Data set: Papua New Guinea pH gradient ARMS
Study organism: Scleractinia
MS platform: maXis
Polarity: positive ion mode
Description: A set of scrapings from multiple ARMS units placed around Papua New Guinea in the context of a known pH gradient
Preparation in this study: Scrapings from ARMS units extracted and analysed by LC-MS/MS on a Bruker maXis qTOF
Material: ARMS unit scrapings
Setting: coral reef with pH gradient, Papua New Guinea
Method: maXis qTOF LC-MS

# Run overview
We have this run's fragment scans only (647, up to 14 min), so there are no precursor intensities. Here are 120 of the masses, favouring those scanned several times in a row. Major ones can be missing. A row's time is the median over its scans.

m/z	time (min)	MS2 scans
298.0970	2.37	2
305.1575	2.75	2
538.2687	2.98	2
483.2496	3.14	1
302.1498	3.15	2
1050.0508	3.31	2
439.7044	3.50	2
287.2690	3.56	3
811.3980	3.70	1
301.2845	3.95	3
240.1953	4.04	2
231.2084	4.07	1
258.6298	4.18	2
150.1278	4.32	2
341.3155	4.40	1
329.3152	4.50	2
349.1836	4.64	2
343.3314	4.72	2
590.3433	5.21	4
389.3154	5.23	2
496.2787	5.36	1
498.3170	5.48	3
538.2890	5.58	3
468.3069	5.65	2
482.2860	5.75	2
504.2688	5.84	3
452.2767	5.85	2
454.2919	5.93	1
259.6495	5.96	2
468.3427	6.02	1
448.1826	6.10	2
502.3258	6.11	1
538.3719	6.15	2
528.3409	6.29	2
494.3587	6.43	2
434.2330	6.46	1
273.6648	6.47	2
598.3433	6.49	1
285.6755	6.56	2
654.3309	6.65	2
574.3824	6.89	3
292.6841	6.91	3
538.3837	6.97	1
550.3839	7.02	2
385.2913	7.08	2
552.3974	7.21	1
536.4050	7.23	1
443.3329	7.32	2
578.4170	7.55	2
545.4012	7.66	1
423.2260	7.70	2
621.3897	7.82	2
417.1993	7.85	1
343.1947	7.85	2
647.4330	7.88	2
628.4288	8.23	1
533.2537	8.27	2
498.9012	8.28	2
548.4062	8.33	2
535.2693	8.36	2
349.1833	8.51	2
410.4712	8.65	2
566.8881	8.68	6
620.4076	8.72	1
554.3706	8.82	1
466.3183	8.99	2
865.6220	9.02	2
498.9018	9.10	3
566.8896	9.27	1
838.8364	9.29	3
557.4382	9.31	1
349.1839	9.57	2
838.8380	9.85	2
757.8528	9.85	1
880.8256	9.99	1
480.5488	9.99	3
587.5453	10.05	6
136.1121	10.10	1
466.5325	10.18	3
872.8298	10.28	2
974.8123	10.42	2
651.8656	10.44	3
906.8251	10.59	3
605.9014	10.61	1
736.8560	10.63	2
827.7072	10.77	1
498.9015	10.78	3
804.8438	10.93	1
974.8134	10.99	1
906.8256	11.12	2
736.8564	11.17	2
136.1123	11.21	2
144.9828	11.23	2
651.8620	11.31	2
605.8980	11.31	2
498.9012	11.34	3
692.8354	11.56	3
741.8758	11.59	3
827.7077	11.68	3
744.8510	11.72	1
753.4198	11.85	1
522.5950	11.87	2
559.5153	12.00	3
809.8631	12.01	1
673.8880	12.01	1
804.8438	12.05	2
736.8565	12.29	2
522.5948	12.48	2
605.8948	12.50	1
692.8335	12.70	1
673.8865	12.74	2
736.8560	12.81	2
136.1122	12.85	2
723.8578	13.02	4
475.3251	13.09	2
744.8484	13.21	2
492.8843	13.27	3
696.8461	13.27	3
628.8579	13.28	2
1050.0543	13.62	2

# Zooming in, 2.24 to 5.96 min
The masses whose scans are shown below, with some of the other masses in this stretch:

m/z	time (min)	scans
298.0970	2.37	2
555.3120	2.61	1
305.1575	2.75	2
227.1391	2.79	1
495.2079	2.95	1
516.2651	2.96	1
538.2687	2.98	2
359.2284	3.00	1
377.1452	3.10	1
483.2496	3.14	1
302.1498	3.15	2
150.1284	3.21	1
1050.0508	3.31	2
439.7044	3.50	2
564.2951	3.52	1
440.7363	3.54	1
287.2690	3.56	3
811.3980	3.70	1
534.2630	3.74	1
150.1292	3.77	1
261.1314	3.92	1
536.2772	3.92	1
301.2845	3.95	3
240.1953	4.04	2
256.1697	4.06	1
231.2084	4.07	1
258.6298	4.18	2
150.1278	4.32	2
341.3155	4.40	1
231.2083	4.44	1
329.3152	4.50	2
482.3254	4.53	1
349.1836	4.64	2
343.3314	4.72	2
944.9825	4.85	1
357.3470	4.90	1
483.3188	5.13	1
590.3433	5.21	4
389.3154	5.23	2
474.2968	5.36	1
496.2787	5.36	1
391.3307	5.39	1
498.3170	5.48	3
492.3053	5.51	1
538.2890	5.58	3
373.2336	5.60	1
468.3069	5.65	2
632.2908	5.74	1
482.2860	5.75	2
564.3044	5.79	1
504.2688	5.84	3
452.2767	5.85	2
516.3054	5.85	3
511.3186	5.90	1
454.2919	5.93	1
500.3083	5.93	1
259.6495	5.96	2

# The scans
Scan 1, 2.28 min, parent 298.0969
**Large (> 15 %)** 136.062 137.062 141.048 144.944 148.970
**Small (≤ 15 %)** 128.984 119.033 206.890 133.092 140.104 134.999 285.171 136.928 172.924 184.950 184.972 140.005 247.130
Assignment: C11H16N5O3S+; most likely C11H15N5O3S as [M+H]+. No structure assigned. A better scan would help confirm this. Estimated probability 0.76.
Assigned peaks:
- 141.048 = C6H9N2S+
- 137.062 = C5H13O2S+
- 136.062 = C5H6N5+

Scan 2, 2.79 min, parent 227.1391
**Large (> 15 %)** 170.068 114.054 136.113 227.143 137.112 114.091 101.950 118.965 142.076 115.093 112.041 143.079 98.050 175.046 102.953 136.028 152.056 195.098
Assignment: Ion formula probably C11H19N2O3+. The call may need more than this one scan.

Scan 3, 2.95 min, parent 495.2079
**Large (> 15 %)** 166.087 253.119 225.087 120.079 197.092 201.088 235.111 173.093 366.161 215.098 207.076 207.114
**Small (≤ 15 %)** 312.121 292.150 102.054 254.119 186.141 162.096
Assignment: C22H31N4O9+; most likely C22H30N4O9 as [M+H]+. No structure assigned. Estimated probability 0.93. Likely class: Carboxylic acids and derivatives.
Structure candidates for C22H30N4O9 [M+H]+, most likely first:
- NC(CCC(=O)O)C(=O)N1CC(O)CC1C(=O)NC(CO)C(=O)NC(Cc1ccccc1)C(=O)O (in silico) (0.12)
- other (0.88)
Assigned peaks:
- 292.150 = C11H22N3O6+
- 235.111 = C17H15O+
- 225.087 = C10H13N2O4+
- 215.098 = C4H15N4O6+
- 207.114 = C11H15N2O2+
- 207.076 = C10H11N2O3+
- 201.088 = C8H13N2O4+
- 197.092 = C9H13N2O3+
- 173.093 = C7H13N2O3+
- 166.087 = C9H12NO2+
- 120.079 = C8H10N+
- 102.054 = C4H8NO2+

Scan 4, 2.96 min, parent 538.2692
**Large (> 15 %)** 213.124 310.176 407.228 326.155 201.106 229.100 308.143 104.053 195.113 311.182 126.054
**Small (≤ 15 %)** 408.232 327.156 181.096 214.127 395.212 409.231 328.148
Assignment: Ion formula probably C25H40N5O6S+. Estimated probability 0.51.
Assigned peaks:
- 308.143 = C15H22N3O2S+
- 213.124 = C10H17N2O3+
- 201.106 = C9H17N2OS+
- 181.096 = C9H13N2O2+
- 126.054 = C6H8NO2+
- 104.053 = C4H10NS+

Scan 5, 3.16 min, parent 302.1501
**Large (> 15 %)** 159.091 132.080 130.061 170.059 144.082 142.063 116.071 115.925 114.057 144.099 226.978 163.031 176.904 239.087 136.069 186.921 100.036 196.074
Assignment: Ion formula probably C16H20N3O3+.

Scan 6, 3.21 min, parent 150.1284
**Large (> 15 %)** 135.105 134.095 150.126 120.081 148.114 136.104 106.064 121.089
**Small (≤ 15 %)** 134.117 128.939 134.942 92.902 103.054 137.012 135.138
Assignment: Composition C10H16N+; not identified further. Estimated probability 1.00. Likely class: Pyridines and derivatives.
Assigned peaks:
- 150.126 = C10H16N+ (precursor)
- 134.095 = C9H12N+ (CH4 lost)
- 120.081 = C8H10N+ (C2H6 lost)
- 106.064 = C7H8N+ (C3H8 lost)

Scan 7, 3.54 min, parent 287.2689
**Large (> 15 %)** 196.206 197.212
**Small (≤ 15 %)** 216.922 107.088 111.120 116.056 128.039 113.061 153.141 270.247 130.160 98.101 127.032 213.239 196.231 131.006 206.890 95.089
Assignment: Ion formula probably C16H35N2O2+. Estimated probability 0.78.
Assigned peaks:
- 196.206 = C13H26N+ (C3H9NO2 lost)
- 130.160 = C8H20N+
- 113.061 = C6H9O2+

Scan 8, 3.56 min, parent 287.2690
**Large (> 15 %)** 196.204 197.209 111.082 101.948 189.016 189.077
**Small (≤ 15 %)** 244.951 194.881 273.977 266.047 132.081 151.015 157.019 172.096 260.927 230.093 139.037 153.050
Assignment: Ion formula probably C16H35N2O2+. A better scan would help confirm this. Much of the strong signal is not assigned to this ion.

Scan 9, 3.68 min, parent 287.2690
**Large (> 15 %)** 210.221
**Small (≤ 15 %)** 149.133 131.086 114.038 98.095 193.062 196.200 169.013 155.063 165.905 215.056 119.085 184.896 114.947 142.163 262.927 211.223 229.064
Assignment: Ion formula probably C16H35N2O2+. A better scan would help confirm this. Estimated probability 0.77.
Assigned peaks:
- 210.221 = C14H28N+ (C2H7NO2 lost)
- 149.133 = C11H17+
- 131.086 = C10H11+
- 119.085 = C9H11+
- 98.095 = C6H12N+

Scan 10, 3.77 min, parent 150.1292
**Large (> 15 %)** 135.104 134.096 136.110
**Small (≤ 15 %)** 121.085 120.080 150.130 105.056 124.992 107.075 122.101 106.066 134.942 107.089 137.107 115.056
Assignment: Composition C10H16N+; not identified further. Estimated probability 1.00. Likely class: Pyridines and derivatives.
Assigned peaks:
- 136.110 = C9H14N+ (CH2 lost)
- 134.096 = C9H12N+ (CH4 lost)
- 120.080 = C8H10N+ (C2H6 lost)
- 106.066 = C7H8N+ (C3H8 lost)

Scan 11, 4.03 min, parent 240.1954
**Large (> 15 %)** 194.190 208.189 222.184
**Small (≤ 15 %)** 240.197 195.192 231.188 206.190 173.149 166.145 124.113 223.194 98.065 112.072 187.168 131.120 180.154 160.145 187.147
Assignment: Ion formula probably C14H26NO2+. Estimated probability 0.72.
Assigned peaks:
- 240.197 = C14H26NO2+ (precursor)
- 222.184 = C14H24NO+ (H2O lost)
- 194.190 = C13H24N+ (CH2O2 lost)
- 187.168 = C11H23O2+ (C3H3N lost)
- 187.147 = C14H19+ (2 H2O + NH3 lost)
- 124.113 = C8H14N+

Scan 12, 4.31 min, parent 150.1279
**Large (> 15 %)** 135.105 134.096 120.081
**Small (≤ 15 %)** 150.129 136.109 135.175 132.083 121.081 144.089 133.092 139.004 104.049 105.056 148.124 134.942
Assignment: Composition C10H16N+; not identified further. A better scan would help confirm this. Estimated probability 0.96.
Assigned peaks:
- 134.096 = C9H12N+ (CH4 lost)
- 120.081 = C8H10N+ (C2H6 lost)

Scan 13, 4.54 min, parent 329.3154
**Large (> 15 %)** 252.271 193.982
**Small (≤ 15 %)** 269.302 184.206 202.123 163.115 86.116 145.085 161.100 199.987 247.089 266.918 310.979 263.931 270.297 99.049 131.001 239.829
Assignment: Ion formula probably C19H41N2O2+. A better scan would help confirm this. Much of the strong signal is not assigned to this ion.

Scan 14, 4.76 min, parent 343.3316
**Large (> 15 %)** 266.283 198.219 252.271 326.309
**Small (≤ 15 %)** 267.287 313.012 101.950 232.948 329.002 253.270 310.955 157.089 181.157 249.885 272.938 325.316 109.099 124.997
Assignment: Ion formula probably C20H43N2O2+. Estimated probability 0.58.
Assigned peaks:
- 266.283 = C18H36N+ (C2H7NO2 lost)
- 198.219 = C13H28N+
- 181.157 = C12H21O+

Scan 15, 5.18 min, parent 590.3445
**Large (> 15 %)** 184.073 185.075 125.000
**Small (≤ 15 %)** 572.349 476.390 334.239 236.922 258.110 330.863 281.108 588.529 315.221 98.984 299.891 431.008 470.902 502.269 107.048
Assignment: Ion formula probably C29H53NO9P+. Estimated probability 0.60.
Assigned peaks:
- 502.269 = C28H41NO5P+
- 334.239 = C20H32NO3+
- 184.073 = C5H15NO4P+
- 125.000 = C2H6O4P+
- 107.048 = C7H7O+
- 98.984 = H4O4P+

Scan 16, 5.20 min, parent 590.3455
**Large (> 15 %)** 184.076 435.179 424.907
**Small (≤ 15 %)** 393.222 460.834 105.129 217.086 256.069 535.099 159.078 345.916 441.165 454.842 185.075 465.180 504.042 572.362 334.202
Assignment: Ion formula probably C29H53NO9P+. A better scan would help confirm this. Estimated probability 0.78.
Assigned peaks:
- 435.179 = C19H32O9P+
- 393.222 = C22H33O6+
- 334.202 = C19H28NO4+
- 217.086 = C13H13O3+
- 184.076 = C12H10NO+
- 159.078 = C11H11O+

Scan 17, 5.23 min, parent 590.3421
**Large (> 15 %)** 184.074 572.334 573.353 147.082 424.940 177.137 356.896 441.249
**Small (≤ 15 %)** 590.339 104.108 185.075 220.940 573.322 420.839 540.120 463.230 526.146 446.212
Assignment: Ion formula probably C29H53NO9P+. A better scan would help confirm this. Estimated probability 0.78.
Assigned peaks:
- 573.322 = C29H50O9P+ (NH3 lost)
- 572.334 = C29H51NO8P+ (H2O lost)
- 147.082 = C10H11O+
- 104.108 = C5H14NO+

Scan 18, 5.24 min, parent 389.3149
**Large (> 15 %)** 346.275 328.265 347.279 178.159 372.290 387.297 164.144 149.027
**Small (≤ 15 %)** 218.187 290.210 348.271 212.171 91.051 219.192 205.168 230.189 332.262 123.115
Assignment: Ion formula probably C24H41N2O2+. Estimated probability 0.51.
Assigned peaks:
- 372.290 = C24H38NO2+ (NH3 lost)
- 346.275 = C22H36NO2+ (C2H5N lost)
- 328.265 = C22H34NO+ (C2H7NO lost)
- 290.210 = C18H28NO2+ (C6H13N lost)
- 230.189 = C16H24N+
- 218.187 = C15H24N+
- 205.168 = C13H21N2+
- 178.159 = C12H20N+
- 164.144 = C11H18N+
- 123.115 = C9H15+
- 91.051 = C2H7N2O2+

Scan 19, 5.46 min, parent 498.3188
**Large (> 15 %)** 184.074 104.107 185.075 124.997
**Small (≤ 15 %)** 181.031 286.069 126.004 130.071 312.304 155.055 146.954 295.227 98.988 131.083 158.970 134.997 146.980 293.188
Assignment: Ion formula probably C23H49NO8P+. Estimated probability 0.62. Likely class: Glycerophospholipids.
Assigned peaks:
- 293.188 = C14H30O4P+
- 286.069 = C8H17NO8P+
- 131.083 = C10H11+
- 104.107 = C5H14NO+

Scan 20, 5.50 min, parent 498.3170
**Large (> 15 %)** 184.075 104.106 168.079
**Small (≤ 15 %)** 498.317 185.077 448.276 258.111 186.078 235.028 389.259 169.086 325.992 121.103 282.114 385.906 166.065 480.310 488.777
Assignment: Ion formula probably C23H49NO8P+. A better scan would help confirm this. Estimated probability 0.60.
Assigned peaks:
- 498.317 = C23H49NO8P+ (precursor)
- 448.276 = C22H43NO6P+
- 184.075 = C12H10NO+
- 169.086 = C9H13O3+
- 121.103 = C9H13+
- 104.106 = C5H14NO+

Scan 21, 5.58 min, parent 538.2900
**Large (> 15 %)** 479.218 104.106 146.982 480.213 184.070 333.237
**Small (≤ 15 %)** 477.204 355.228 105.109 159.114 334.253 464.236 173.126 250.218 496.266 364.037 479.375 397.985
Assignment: Tentatively the lipid LPC 18:4 (C26H46NO7P, [M+Na]+). Estimated probability 0.52.
Assigned peaks:
- 480.213 = C22H36NNaO7P+ (C4H10 lost)
- 479.218 = C23H37NaO7P+ (C3H9N lost)
- 355.228 = C23H31O3+
- 333.237 = C19H34NaO3+
- 250.218 = C16H28NO+
- 104.106 = C5H14NO+

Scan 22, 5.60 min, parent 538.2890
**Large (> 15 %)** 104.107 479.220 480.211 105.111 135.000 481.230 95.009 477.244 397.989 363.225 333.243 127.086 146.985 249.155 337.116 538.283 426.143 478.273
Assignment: Ion formula probably C26H46NNaO7P+. This ion alone may not settle the call. Estimated probability 0.69.
Assigned peaks:
- 538.283 = C26H46NNaO7P+ (precursor)
- 481.230 = C23H39NaO7P+ (C3H7N lost)
- 480.211 = C22H36NNaO7P+ (C4H10 lost)
- 479.220 = C23H37NaO7P+ (C3H9N lost)
- 337.116 = C15H23NaO5P+
- 146.985 = C4H4O4P+
- 104.107 = C5H14NO+
- 95.009 = C3H4NaO2+

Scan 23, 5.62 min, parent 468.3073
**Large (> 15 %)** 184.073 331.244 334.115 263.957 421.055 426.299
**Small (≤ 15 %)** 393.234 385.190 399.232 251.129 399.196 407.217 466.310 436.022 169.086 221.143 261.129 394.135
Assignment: Ion formula probably C22H47NO7P+.

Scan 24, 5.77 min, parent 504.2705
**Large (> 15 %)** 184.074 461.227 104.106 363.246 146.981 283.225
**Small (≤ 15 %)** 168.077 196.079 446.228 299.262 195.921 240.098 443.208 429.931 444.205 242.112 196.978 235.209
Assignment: Ion formula probably C22H44NNaO8P+. A better scan would help confirm this. Estimated probability 0.77.
Assigned peaks:
- 461.227 = C20H39NaO8P+ (C2H5N lost)
- 363.246 = C20H36NaO4+
- 146.981 = C2H5NaO4P+
- 104.106 = C5H14NO+

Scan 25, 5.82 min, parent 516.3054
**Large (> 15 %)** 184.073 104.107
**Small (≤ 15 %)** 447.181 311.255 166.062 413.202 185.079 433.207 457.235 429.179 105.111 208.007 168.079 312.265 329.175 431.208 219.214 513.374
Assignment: Tentatively the lipid LPC 18:4 (C26H46NO7P, [M+H]+). A better scan would help confirm this. Estimated probability 0.67.
Assigned peaks:
- 457.235 = C23H38O7P+ (C3H9N lost)
- 311.255 = C19H35O3+
- 166.062 = C5H13NO3P+
- 104.107 = C5H14NO+

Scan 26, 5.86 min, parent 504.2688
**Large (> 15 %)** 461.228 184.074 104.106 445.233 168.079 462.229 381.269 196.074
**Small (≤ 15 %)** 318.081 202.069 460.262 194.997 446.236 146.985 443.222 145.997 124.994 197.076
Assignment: Ion formula probably C22H44NNaO8P+. A better scan would help confirm this. Estimated probability 0.73.
Assigned peaks:
- 461.228 = C20H39NaO8P+ (C2H5N lost)
- 197.076 = C8H14NaO4+
- 146.985 = C4H4O4P+
- 145.997 = C2H6NNaO3P+
- 104.106 = C5H14NO+

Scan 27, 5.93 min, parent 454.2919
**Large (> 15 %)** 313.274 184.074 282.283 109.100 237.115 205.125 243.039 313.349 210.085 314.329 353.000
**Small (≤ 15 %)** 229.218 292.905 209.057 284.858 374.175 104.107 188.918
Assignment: Ion formula probably C21H45NO7P+. A better scan would help confirm this. Estimated probability 0.79.
Assigned peaks:
- 313.274 = C19H37O3+
- 229.218 = C14H29O2+
- 109.100 = C8H13+
- 104.107 = C5H14NO+

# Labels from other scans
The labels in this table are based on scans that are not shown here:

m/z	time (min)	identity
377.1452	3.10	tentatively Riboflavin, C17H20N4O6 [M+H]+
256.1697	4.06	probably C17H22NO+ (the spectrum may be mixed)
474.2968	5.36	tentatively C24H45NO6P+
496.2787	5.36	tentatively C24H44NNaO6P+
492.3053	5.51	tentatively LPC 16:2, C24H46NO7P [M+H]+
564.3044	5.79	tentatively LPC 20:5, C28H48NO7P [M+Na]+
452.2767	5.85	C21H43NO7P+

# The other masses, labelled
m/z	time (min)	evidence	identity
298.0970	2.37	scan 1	probably C11H15N5O3S [M+H]+
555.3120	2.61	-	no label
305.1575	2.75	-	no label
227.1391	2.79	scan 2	tentatively C11H19N2O3+
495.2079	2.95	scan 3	probably C22H30N4O9 [M+H]+
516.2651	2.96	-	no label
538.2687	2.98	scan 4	tentatively C25H40N5O6S+
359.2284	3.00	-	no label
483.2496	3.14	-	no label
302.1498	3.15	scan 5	tentatively C16H20N3O3+
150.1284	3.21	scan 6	C10H16N+
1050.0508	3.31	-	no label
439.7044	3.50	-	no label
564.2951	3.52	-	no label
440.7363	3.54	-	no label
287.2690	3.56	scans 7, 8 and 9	tentatively C16H35N2O2+
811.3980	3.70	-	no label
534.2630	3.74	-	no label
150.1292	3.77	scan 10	C10H16N+
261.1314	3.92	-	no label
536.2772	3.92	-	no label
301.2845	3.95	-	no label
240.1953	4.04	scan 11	tentatively C14H26NO2+
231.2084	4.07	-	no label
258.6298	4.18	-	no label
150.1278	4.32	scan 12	probably C10H16N+
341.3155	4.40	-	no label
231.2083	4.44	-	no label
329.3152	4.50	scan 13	tentatively C19H41N2O2+ (the spectrum may be mixed)
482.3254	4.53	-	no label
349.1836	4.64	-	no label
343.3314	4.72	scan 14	tentatively C20H43N2O2+
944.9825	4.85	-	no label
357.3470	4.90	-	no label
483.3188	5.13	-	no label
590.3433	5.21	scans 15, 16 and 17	tentatively C29H53NO9P+
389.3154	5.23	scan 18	tentatively C24H41N2O2+
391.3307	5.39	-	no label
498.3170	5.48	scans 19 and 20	tentatively C23H49NO8P+
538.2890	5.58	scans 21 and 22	tentatively LPC 18:4, C26H46NO7P [M+Na]+
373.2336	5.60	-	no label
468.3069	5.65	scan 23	tentatively C22H47NO7P+
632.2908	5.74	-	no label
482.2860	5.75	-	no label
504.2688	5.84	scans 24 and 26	tentatively C22H44NNaO8P+
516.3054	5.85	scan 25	tentatively LPC 18:4, C26H46NO7P [M+H]+
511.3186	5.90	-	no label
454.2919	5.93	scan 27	tentatively C21H45NO7P+
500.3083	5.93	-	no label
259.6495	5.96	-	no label